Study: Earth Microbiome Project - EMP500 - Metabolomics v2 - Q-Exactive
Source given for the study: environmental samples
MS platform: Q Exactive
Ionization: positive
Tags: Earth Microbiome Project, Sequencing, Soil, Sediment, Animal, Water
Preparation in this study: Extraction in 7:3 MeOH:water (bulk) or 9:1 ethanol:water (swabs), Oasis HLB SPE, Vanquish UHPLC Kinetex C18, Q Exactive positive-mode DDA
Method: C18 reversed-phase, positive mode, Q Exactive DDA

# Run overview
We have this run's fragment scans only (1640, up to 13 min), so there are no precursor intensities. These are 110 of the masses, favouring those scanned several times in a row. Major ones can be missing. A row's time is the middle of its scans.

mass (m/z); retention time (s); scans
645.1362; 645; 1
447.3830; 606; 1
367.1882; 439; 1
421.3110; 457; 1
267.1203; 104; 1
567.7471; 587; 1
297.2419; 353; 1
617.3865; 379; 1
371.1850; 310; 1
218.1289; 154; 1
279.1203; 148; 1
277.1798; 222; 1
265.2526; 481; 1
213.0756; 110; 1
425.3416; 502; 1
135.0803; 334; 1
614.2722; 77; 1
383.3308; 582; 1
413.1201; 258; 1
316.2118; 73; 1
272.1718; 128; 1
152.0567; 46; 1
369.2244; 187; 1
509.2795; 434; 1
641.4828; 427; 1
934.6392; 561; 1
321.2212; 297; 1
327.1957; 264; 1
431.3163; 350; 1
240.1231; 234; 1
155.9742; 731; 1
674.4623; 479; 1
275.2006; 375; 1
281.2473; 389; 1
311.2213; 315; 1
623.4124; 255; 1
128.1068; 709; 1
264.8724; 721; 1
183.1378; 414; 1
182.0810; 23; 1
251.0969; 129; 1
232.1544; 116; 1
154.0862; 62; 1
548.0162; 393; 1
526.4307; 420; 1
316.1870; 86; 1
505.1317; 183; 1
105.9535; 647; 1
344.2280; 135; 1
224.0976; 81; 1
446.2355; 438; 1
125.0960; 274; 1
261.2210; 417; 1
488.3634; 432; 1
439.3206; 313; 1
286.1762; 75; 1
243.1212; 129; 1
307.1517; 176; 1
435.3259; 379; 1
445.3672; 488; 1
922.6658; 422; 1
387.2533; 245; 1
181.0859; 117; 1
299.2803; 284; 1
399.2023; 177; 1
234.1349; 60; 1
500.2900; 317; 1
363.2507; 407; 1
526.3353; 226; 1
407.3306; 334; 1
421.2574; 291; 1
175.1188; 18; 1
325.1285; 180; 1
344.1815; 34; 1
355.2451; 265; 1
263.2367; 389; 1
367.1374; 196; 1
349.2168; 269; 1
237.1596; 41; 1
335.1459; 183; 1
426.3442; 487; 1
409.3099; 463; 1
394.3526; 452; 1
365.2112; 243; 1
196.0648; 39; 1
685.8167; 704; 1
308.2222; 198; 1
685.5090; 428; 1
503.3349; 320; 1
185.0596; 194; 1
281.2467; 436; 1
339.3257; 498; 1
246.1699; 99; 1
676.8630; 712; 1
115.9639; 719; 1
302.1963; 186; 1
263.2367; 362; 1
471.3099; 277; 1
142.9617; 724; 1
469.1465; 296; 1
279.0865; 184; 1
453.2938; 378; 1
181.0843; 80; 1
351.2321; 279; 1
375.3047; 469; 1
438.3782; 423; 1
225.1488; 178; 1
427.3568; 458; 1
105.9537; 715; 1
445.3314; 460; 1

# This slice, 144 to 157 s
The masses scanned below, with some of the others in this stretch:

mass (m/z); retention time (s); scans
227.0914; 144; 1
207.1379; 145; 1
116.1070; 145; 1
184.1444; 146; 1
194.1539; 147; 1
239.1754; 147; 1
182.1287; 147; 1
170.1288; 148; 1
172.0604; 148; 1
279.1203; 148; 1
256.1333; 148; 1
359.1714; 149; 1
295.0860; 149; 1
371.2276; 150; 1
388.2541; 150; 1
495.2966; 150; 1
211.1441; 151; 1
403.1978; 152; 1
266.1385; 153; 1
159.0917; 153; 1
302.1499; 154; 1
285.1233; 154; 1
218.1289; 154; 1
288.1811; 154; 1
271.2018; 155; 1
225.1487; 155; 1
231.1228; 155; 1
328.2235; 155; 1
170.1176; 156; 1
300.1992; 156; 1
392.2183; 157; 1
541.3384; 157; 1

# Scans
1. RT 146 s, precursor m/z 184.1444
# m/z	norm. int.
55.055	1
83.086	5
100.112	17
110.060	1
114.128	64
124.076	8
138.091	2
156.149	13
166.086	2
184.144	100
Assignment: Ion C9H18N3O+, likely [M+H]+ of C9H17N3O; structure open. Likely class: Carboxylic acids and derivatives.
Assigned peaks:
184.144 precursor
156.149 C8H18N3+ loss of CO
124.076 C7H10NO+ loss of C2H8N2
114.128 C7H16N+ loss of C2H2N2O
100.112 C6H14N+ loss of C3H4N2O
83.086 C6H11+ loss of C3H7N3O
Ranked candidates for C9H17N3O [M+H]+:
0.16 CCCCCC1C(=O)N=C(N)N1C (in silico)
0.84 something else

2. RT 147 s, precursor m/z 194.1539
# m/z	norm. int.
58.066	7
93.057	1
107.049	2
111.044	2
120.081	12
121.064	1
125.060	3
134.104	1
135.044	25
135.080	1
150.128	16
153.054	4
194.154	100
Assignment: Tentative composition C12H20NO+.
Assigned peaks:
194.154 precursor
150.128 C10H16N+ loss of C2H4O
121.064 C8H9O+ loss of C4H11N
120.081 C8H10N+ loss of C4H10O
107.049 C7H7O+ loss of C5H13N
58.066 C3H8N+ loss of C9H12O

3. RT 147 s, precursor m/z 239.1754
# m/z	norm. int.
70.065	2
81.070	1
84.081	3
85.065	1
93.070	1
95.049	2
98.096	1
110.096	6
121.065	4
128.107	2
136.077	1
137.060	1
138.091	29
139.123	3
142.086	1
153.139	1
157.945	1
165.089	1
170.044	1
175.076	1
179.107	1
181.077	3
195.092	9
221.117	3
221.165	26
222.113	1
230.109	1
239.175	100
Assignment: Tentative composition C13H23N2O2+.
Assigned peaks:
239.175 precursor
221.165 C13H21N2O+ loss of H2O
179.107 C11H15O2+ loss of C2H8N2
142.086 C7H12NO2+ loss of C6H11N
139.123 C8H15N2+ loss of C5H8O2
138.091 C8H12NO+ loss of C5H11NO
137.060 C8H9O2+ loss of C5H14N2
128.107 C7H14NO+ loss of C6H9NO
121.065 C8H9O+ loss of C5H14N2O
110.096 C7H12N+ loss of C6H11NO2
98.096 C6H12N+ loss of C7H11NO2
95.049 C6H7O+ loss of C7H16N2O
93.070 C7H9+ loss of C6H14N2O2
85.065 C5H9O+ loss of C8H14N2O
84.081 C5H10N+ loss of C8H13NO2
70.065 C4H8N+ loss of C9H15NO2

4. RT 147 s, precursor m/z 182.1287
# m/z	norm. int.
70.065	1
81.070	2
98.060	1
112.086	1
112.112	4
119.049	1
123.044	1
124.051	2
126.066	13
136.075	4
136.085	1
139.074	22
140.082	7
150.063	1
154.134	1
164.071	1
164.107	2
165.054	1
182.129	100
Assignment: Ion C9H16N3O+, likely [M+H]+ of C9H15N3O; structure open.
Assigned peaks:
182.129 precursor
154.134 C8H16N3+ loss of CO
140.082 C6H10N3O+ loss of C3H6
139.074 C6H9N3O+•
136.075 C8H10NO+ loss of CH6N2
126.066 C5H8N3O+ loss of C4H8
124.051 C5H6N3O+ loss of C4H10
112.112 C7H14N+ loss of C2H2N2O
98.060 C5H8NO+ loss of C4H8N2
81.070 C6H9+ loss of C3H7N3O
70.065 C4H8N+ loss of C5H8N2O

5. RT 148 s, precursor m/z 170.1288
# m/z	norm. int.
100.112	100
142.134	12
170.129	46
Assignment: Ion C8H16N3O+, likely [M+H]+ of C8H15N3O; structure open.
Assigned peaks:
170.129 precursor
142.134 C7H16N3+ loss of CO
100.112 C6H14N+ loss of C2H2N2O
Ranked candidates for C8H15N3O [M+H]+:
0.49 2-amino-4-pentyl-1,4-dihydroimidazol-5-one, CCCCCC1N=C(N)NC1=O
0.04 2-amino-4-methyl-4-(2-methylpropyl)-1H-imidazol-5-one, CC(C)CC1(C)N=C(N)NC1=O
0.47 something else

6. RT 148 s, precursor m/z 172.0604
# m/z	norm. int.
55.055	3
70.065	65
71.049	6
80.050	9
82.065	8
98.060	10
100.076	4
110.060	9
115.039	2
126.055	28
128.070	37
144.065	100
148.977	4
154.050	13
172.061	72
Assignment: The ion is C7H10NO4+.
Assigned peaks:
172.061 precursor
154.050 C7H8NO3+ loss of H2O
144.065 C6H10NO3+ loss of CO
128.070 C6H10NO2+ loss of CO2
126.055 C6H8NO2+ loss of CH2O2
110.060 C6H8NO+ loss of CH2O3
98.060 C5H8NO+ loss of C2H2O3
82.065 C5H8N+ loss of C2H2O4
80.050 C5H6N+ loss of C2H4O4
71.049 C4H7O+ loss of C3H3NO3
70.065 C4H8N+ loss of C3H2O4

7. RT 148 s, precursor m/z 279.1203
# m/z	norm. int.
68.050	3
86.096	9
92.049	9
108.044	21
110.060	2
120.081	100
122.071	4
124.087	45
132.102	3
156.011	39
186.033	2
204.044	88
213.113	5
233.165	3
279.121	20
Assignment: Small ions: 124.087 C6H10N3+, 120.081 C8H10N+, 108.044 C6H6NO+, 92.049 C6H6N+, 86.096 C5H12N+. No formula scored well. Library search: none.

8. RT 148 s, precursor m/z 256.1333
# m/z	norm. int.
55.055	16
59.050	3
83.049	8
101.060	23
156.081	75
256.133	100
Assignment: Ion C16H18NO2+, likely [M]+ of C16H18NO2; structure open. Likely class: Pyridines and derivatives.
Assigned peaks:
256.133 precursor
156.081 C11H10N+ loss of C5H8O2
101.060 C5H9O2+ loss of C11H9N
83.049 C5H7O+ loss of C11H11NO
59.050 C3H7O+ loss of C13H11NO
55.055 C4H7+
Ranked candidates for C16H18NO2 [M]+:
0.18 O=C(O)CCCC[n+]1ccc(-c2ccccc2)cc1 (in silico)
0.03 O=C(O)CCCC[n+]1cccc(-c2ccccc2)c1 (in silico)
0.79 something else

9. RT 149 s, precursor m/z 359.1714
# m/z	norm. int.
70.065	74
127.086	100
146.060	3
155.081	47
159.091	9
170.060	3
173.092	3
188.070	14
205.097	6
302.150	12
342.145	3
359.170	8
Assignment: Likely NCC(=O)N1CCCC1C(=O)NC(Cc1c[nH]c2ccccc12)C(=O)O or a close isomer (C18H22N4O4, [M+H]+). Likely class: Carboxylic acids and derivatives.
Assigned peaks:
359.170 precursor
302.150 C16H20N3O3+ loss of C2H3NO
205.097 C11H13N2O2+ loss of C7H10N2O2
188.070 C11H10NO2+ loss of C7H13N3O2
159.091 C10H11N2+
155.081 C7H11N2O2+
127.086 C6H11N2O+
70.065 C4H8N+

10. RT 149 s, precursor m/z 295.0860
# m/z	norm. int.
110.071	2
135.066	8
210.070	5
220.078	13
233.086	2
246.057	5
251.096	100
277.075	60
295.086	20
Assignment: Ion C12H15N4O3S+, likely [M+H]+ of C12H14N4O3S; structure open.
Assigned peaks:
295.086 precursor
277.075 C12H13N4O2S+ loss of H2O
251.096 C11H15N4OS+ loss of CO2
220.078 C10H12N4S+•
210.070 C9H12N3OS+ loss of C3H3NO2
135.066 C6H7N4+ loss of C6H8O3S

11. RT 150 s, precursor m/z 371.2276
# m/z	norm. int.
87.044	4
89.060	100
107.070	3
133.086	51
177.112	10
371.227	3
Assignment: The ion is C16H35O9+. Likely class: Organooxygen compounds.
Assigned peaks:
371.227 precursor
177.112 C8H17O4+ loss of C8H18O5
133.086 C6H13O3+
89.060 C4H9O2+

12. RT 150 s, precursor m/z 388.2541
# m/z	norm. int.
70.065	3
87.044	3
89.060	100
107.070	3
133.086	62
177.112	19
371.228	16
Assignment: C16H34O9, seen as [M+NH4]+; assigned to Octaethylene glycol, OCCOCCOCCOCCOCCOCCOCCOCCO. Likely class: Organooxygen compounds.
Assigned peaks:
371.228 C16H35O9+ loss of NH3
177.112 C8H17O4+
133.086 C6H13O3+
89.060 C4H9O2+
Ranked candidates for C16H34O9 [M+NH4]+:
0.90 Octaethylene glycol, OCCOCCOCCOCCOCCOCCOCCOCCO
0.10 something else

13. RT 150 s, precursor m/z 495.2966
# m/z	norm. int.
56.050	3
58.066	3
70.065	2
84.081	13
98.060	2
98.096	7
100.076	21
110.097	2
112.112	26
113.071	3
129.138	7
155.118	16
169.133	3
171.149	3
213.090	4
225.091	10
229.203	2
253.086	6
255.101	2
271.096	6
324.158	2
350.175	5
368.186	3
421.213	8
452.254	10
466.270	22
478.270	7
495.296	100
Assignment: Ion C28H39N4O4+, likely [M+H]+ of C28H38N4O4; structure open. Likely class: Macrolactams.
Assigned peaks:
495.296 precursor
478.270 C28H36N3O4+ loss of NH3
466.270 C27H36N3O4+ loss of CH3N
452.254 C26H34N3O4+ loss of C2H5N
421.213 C25H29N2O4+ loss of C3H10N2
368.186 C22H26NO4+ loss of C6H13N3
350.175 C22H24NO3+ loss of C6H15N3O
271.096 C16H15O4+
255.101 C16H15O3+
253.086 C16H13O3+
229.203 C11H25N4O+
225.091 C15H13O2+
213.090 C14H13O2+
171.149 C9H19N2O+
169.133 C9H17N2O+
155.118 C8H15N2O+
129.138 C7H17N2+
113.071 C5H9N2O+
112.112 C7H14N+
110.097 C7H12N+
100.076 C5H10NO+
98.096 C6H12N+
98.060 C5H8NO+
84.081 C5H10N+
70.065 C4H8N+
58.066 C3H8N+
56.050 C3H6N+
Ranked candidates for C28H38N4O4 [M+H]+:
0.18 O=C1CC2NCCCNCCCCN(CCCN1)C(=O)CCc1ccc(O)c(c1)Oc1ccc2cc1 (in silico)
0.82 something else

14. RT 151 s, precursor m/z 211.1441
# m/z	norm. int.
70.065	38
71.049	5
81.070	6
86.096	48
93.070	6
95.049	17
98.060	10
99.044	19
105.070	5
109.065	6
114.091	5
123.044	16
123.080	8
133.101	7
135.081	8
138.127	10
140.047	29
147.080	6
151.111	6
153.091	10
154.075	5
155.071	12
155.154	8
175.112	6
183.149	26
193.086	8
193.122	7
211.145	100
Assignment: Likely Cyclo(proline-leucine), CC(C)CC1NC(=O)C2CCCN2C1=O or a close isomer (C11H18N2O2, [M+H]+). Likely class: Carboxylic acids and derivatives.
Assigned peaks:
211.145 precursor
183.149 C10H19N2O+ loss of CO
155.154 C9H19N2+ loss of C2O2
153.091 C9H13O2+ loss of C2H6N2
151.111 C10H15O+ loss of CH4N2O
147.080 C10H11O+
138.127 C9H16N+ loss of C2H3NO2
135.081 C9H11O+ loss of C2H8N2O
133.101 C10H13+ loss of CH6N2O2
123.080 C8H11O+ loss of C3H8N2O
123.044 C7H7O2+ loss of C4H12N2
114.091 C6H12NO+ loss of C5H7NO
109.065 C7H9O+ loss of C4H10N2O
105.070 C8H9+ loss of C3H10N2O2
99.044 C5H7O2+ loss of C6H12N2
98.060 C5H8NO+ loss of C6H11NO
95.049 C6H7O+ loss of C5H12N2O
93.070 C7H9+ loss of C4H10N2O2
86.096 C5H12N+ loss of C6H7NO2
81.070 C6H9+ loss of C5H10N2O2
71.049 C4H7O+ loss of C7H12N2O
70.065 C4H8N+ loss of C7H11NO2

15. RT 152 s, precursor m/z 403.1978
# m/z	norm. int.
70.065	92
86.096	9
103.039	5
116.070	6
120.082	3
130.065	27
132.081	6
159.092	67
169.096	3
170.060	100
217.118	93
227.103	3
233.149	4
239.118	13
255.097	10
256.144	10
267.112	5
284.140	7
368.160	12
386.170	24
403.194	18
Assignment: Tentatively CC(O)C(NC(=O)C1CCCN1C(=O)C(N)Cc1c[nH]c2ccccc12)C(=O)O or a related isomer (C20H26N4O5, [M+H]+). Likely class: Carboxylic acids and derivatives.
Assigned peaks:
403.194 precursor
386.170 C20H24N3O5+ loss of NH3
368.160 C20H22N3O4+ loss of H2O + NH3
284.140 C16H18N3O2+ loss of C4H9NO3
267.112 C16H15N2O2+ loss of C4H12N2O3
256.144 C15H18N3O+ loss of C5H9NO4
255.097 C11H15N2O5+ loss of C9H12N2
239.118 C15H15N2O+ loss of C5H12N2O4
233.149 C10H21N2O4+ loss of C10H6N2O
217.118 C9H17N2O4+ loss of C11H10N2O
170.060 C11H8NO+
159.092 C10H11N2+
132.081 C9H10N+
130.065 C9H8N+
116.070 C5H10NO2+
103.039 C4H7O3+
86.096 C5H12N+
70.065 C4H8N+

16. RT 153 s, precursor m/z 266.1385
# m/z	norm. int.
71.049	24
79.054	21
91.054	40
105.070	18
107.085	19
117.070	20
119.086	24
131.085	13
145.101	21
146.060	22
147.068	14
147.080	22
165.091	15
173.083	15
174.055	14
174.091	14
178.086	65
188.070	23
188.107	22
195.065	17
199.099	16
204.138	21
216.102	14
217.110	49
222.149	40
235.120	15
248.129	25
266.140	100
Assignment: The ion is C14H20NO4+.
Assigned peaks:
266.140 precursor
235.120 C13H17NO3+•
222.149 C13H20NO2+ loss of CO2
217.110 C13H15NO2+•
216.102 C13H14NO2+
204.138 C13H18NO+ loss of CH2O3
199.099 C13H13NO+•
195.065 C10H11O4+ loss of C4H9N
188.107 C12H14NO+ loss of C2H6O3
188.070 C11H10NO2+
178.086 C10H12NO2+ loss of C4H8O2
174.091 C11H12NO+ loss of C3H8O3
173.083 C11H11NO+•
165.091 C10H13O2+ loss of C4H7NO2
147.080 C10H11O+ loss of C4H9NO3
147.068 C9H9NO+•
146.060 C9H8NO+ loss of C5H12O3
145.101 C11H13+ loss of C3H7NO4
131.085 C10H11+ loss of C4H9NO4
119.086 C9H11+ loss of C5H9NO4
117.070 C9H9+ loss of C5H11NO4
107.085 C8H11+ loss of C6H9NO4
105.070 C8H9+ loss of C6H11NO4
91.054 C7H7+ loss of C7H13NO4
79.054 C6H7+ loss of C8H13NO4
71.049 C4H7O+ loss of C10H13NO3

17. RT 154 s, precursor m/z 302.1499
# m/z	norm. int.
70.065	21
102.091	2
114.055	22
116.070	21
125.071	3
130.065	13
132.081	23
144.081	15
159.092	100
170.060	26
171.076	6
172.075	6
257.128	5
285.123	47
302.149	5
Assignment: [M+H]+ of C16H19N3O3. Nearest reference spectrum trp-pro, NC(Cc1c[nH]c2ccccc12)C(=O)N1CCCC1C(=O)O; the fit is partial, so an isomer is as likely. Class: Organic acids and derivatives > Carboxylic acids and derivatives.
Assigned peaks:
302.149 precursor
285.123 C16H17N2O3+ loss of NH3
257.128 C15H17N2O2+ loss of CH3NO
170.060 C11H8NO+ loss of C5H12N2O2
159.092 C10H11N2+ loss of C6H9NO3
144.081 C10H10N+ loss of C6H10N2O3
132.081 C9H10N+ loss of C7H10N2O3

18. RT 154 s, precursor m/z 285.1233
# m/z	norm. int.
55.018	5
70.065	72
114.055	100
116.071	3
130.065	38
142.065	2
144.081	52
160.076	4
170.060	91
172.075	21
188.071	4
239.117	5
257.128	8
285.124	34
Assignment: Comes out with scan 17, and the two masses fit one molecule, C16H19N3O3, as [M+H]+ there and [M+H-NH3]+ here. That would make the ion C16H17N2O3+.
Assigned peaks:
285.124 precursor
257.128 C15H17N2O2+ loss of CO
239.117 C15H15N2O+ loss of CH2O2
172.075 C11H10NO+ loss of C5H7NO2
170.060 C11H8NO+ loss of C5H9NO2
144.081 C10H10N+ loss of C6H7NO3
130.065 C9H8N+ loss of C7H9NO3
114.055 C5H8NO2+ loss of C11H9NO
70.065 C4H8N+
55.018 C3H3O+

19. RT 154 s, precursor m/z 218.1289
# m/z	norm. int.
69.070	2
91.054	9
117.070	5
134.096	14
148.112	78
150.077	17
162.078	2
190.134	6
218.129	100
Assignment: Ion C12H16N3O+, likely [M+H]+ of C12H15N3O; structure open.
Assigned peaks:
218.129 precursor
190.134 C11H16N3+ loss of CO
148.112 C10H14N+ loss of C2H2N2O
134.096 C9H12N+ loss of C3H4N2O
117.070 C9H9+ loss of C3H7N3O
91.054 C7H7+ loss of C5H9N3O

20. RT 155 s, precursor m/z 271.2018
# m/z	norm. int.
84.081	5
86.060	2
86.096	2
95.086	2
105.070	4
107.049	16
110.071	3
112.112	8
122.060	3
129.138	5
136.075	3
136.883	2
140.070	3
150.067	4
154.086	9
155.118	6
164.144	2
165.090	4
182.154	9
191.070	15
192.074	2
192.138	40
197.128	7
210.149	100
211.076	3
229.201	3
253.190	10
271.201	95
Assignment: Tentative composition C14H27N2O3+.
Assigned peaks:
271.201 precursor
253.190 C14H25N2O2+ loss of H2O
210.149 C12H20NO2+ loss of C2H7NO
197.128 C10H17N2O2+ loss of C4H10O
192.138 C12H18NO+
182.154 C11H20NO+ loss of C3H7NO2
155.118 C8H15N2O+ loss of C6H12O2
154.086 C8H12NO2+ loss of C6H15NO
129.138 C7H17N2+ loss of C7H10O3
112.112 C7H14N+ loss of C7H13NO3
107.049 C7H7O+
84.081 C5H10N+ loss of C9H17NO3

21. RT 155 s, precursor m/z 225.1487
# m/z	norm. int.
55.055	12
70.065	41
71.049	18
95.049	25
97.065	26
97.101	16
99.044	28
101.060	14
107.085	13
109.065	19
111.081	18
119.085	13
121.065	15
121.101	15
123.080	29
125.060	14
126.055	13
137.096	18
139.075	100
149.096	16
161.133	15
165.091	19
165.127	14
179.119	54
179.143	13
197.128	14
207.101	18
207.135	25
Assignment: Precursor loses CH2O2 to 179.143, C2H4O2 to 165.127, CH2O2 + H2O to 161.133. Small ions: 165.127 C11H17O+, 161.133 C12H17+, 149.096 C10H13O+, 139.075 C8H11O2+, 137.096 C9H13O+, 125.060 C7H9O2+, 123.080 C8H11O+, 121.065 C8H9O+, 119.085 C9H11+, 111.081 C7H11O+, 109.065 C7H9O+, 107.085 C8H11+, 101.060 C5H9O2+, 99.044 C5H7O2+, 97.101 C7H13+, 97.065 C6H9O+, 95.049 C6H7O+, 71.049 C4H7O+, 55.055 C4H7+. No formula scored well. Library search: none.

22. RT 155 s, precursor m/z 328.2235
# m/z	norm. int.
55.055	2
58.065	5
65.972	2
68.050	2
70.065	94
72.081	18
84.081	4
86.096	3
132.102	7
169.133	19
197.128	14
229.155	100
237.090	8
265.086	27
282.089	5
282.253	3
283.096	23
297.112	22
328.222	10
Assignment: Tentatively Diprotin B, CC(C)CC(NC(=O)C1CCCN1C(=O)C(N)C(C)C)C(=O)O or a related isomer (C16H29N3O4, [M+H]+). Likely class: Carboxylic acids and derivatives.
Assigned peaks:
328.222 precursor
229.155 C11H21N2O3+ loss of C5H9NO
197.128 C10H17N2O2+ loss of C6H13NO2
169.133 C9H17N2O+ loss of C7H13NO3
132.102 C6H14NO2+ loss of C10H16N2O2
84.081 C5H10N+
72.081 C4H10N+
70.065 C4H8N+
58.065 C3H8N+
Ranked candidates for C16H29N3O4 [M+H]+:
0.30 Diprotin B, CC(C)CC(NC(=O)C1CCCN1C(=O)C(N)C(C)C)C(=O)O
0.11 CCC(C)C(NC(=O)C1CCCN1C(=O)C(N)C(C)C)C(=O)O
0.59 something else

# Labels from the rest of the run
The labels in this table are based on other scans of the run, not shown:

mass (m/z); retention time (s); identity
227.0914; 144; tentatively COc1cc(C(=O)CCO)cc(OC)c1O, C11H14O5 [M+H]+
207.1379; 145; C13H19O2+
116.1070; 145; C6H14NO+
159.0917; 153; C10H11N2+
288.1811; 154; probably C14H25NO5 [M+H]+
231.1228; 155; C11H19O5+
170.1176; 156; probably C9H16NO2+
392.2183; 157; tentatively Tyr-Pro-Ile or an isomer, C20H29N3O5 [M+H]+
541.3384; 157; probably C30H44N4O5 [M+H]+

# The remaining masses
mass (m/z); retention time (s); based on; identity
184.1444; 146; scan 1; probably C9H17N3O [M+H]+
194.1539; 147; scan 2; tentatively C12H20NO+
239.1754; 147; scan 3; tentatively C13H23N2O2+
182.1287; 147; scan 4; probably C9H15N3O [M+H]+
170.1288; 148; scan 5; probably C8H15N3O [M+H]+
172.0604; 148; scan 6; C7H10NO4+
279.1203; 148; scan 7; unknown
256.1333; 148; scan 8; probably C16H18NO2 [M]+
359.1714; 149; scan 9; likely NCC(=O)N1CCCC1C(=O)NC(Cc1c[nH]c2ccccc12)C(=O)O or an isomer, C18H22N4O4 [M+H]+
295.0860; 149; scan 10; probably C12H14N4O3S [M+H]+
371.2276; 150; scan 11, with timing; probably [M+H]+ of the molecule that gives 388.2541 (Octaethylene glycol), usually a lab contaminant
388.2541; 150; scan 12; Octaethylene glycol, C16H34O9 [M+NH4]+, usually a lab contaminant
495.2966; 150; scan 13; probably C28H38N4O4 [M+H]+
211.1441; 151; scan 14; likely Cyclo(proline-leucine) or an isomer, C11H18N2O2 [M+H]+
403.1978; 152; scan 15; tentatively CC(O)C(NC(=O)C1CCCN1C(=O)C(N)Cc1c[nH]c2ccccc12)C(=O)O or an isomer, C20H26N4O5 [M+H]+
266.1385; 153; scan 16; C14H20NO4+
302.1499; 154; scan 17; tentatively trp-pro or an isomer, C16H19N3O3 [M+H]+
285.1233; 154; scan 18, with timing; probably [M+H-NH3]+ of the molecule that gives 302.1499 (tentatively trp-pro or an isomer)
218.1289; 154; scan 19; probably C12H15N3O [M+H]+
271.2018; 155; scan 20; tentatively C14H27N2O3+
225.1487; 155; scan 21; unknown
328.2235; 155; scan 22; tentatively Diprotin B or an isomer, C16H29N3O4 [M+H]+
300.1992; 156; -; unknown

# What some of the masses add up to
- At 150 s, 2 masses probably come from one molecule, Octaethylene glycol (C16H34O9), usually a lab contaminant: 388.2541 [M+NH4]+ and 371.2276 [M+H]+.
- At 154 s, 2 masses probably come from one molecule, tentatively trp-pro or an isomer (C16H19N3O3): 302.1499 [M+H]+ and 285.1233 [M+H-NH3]+.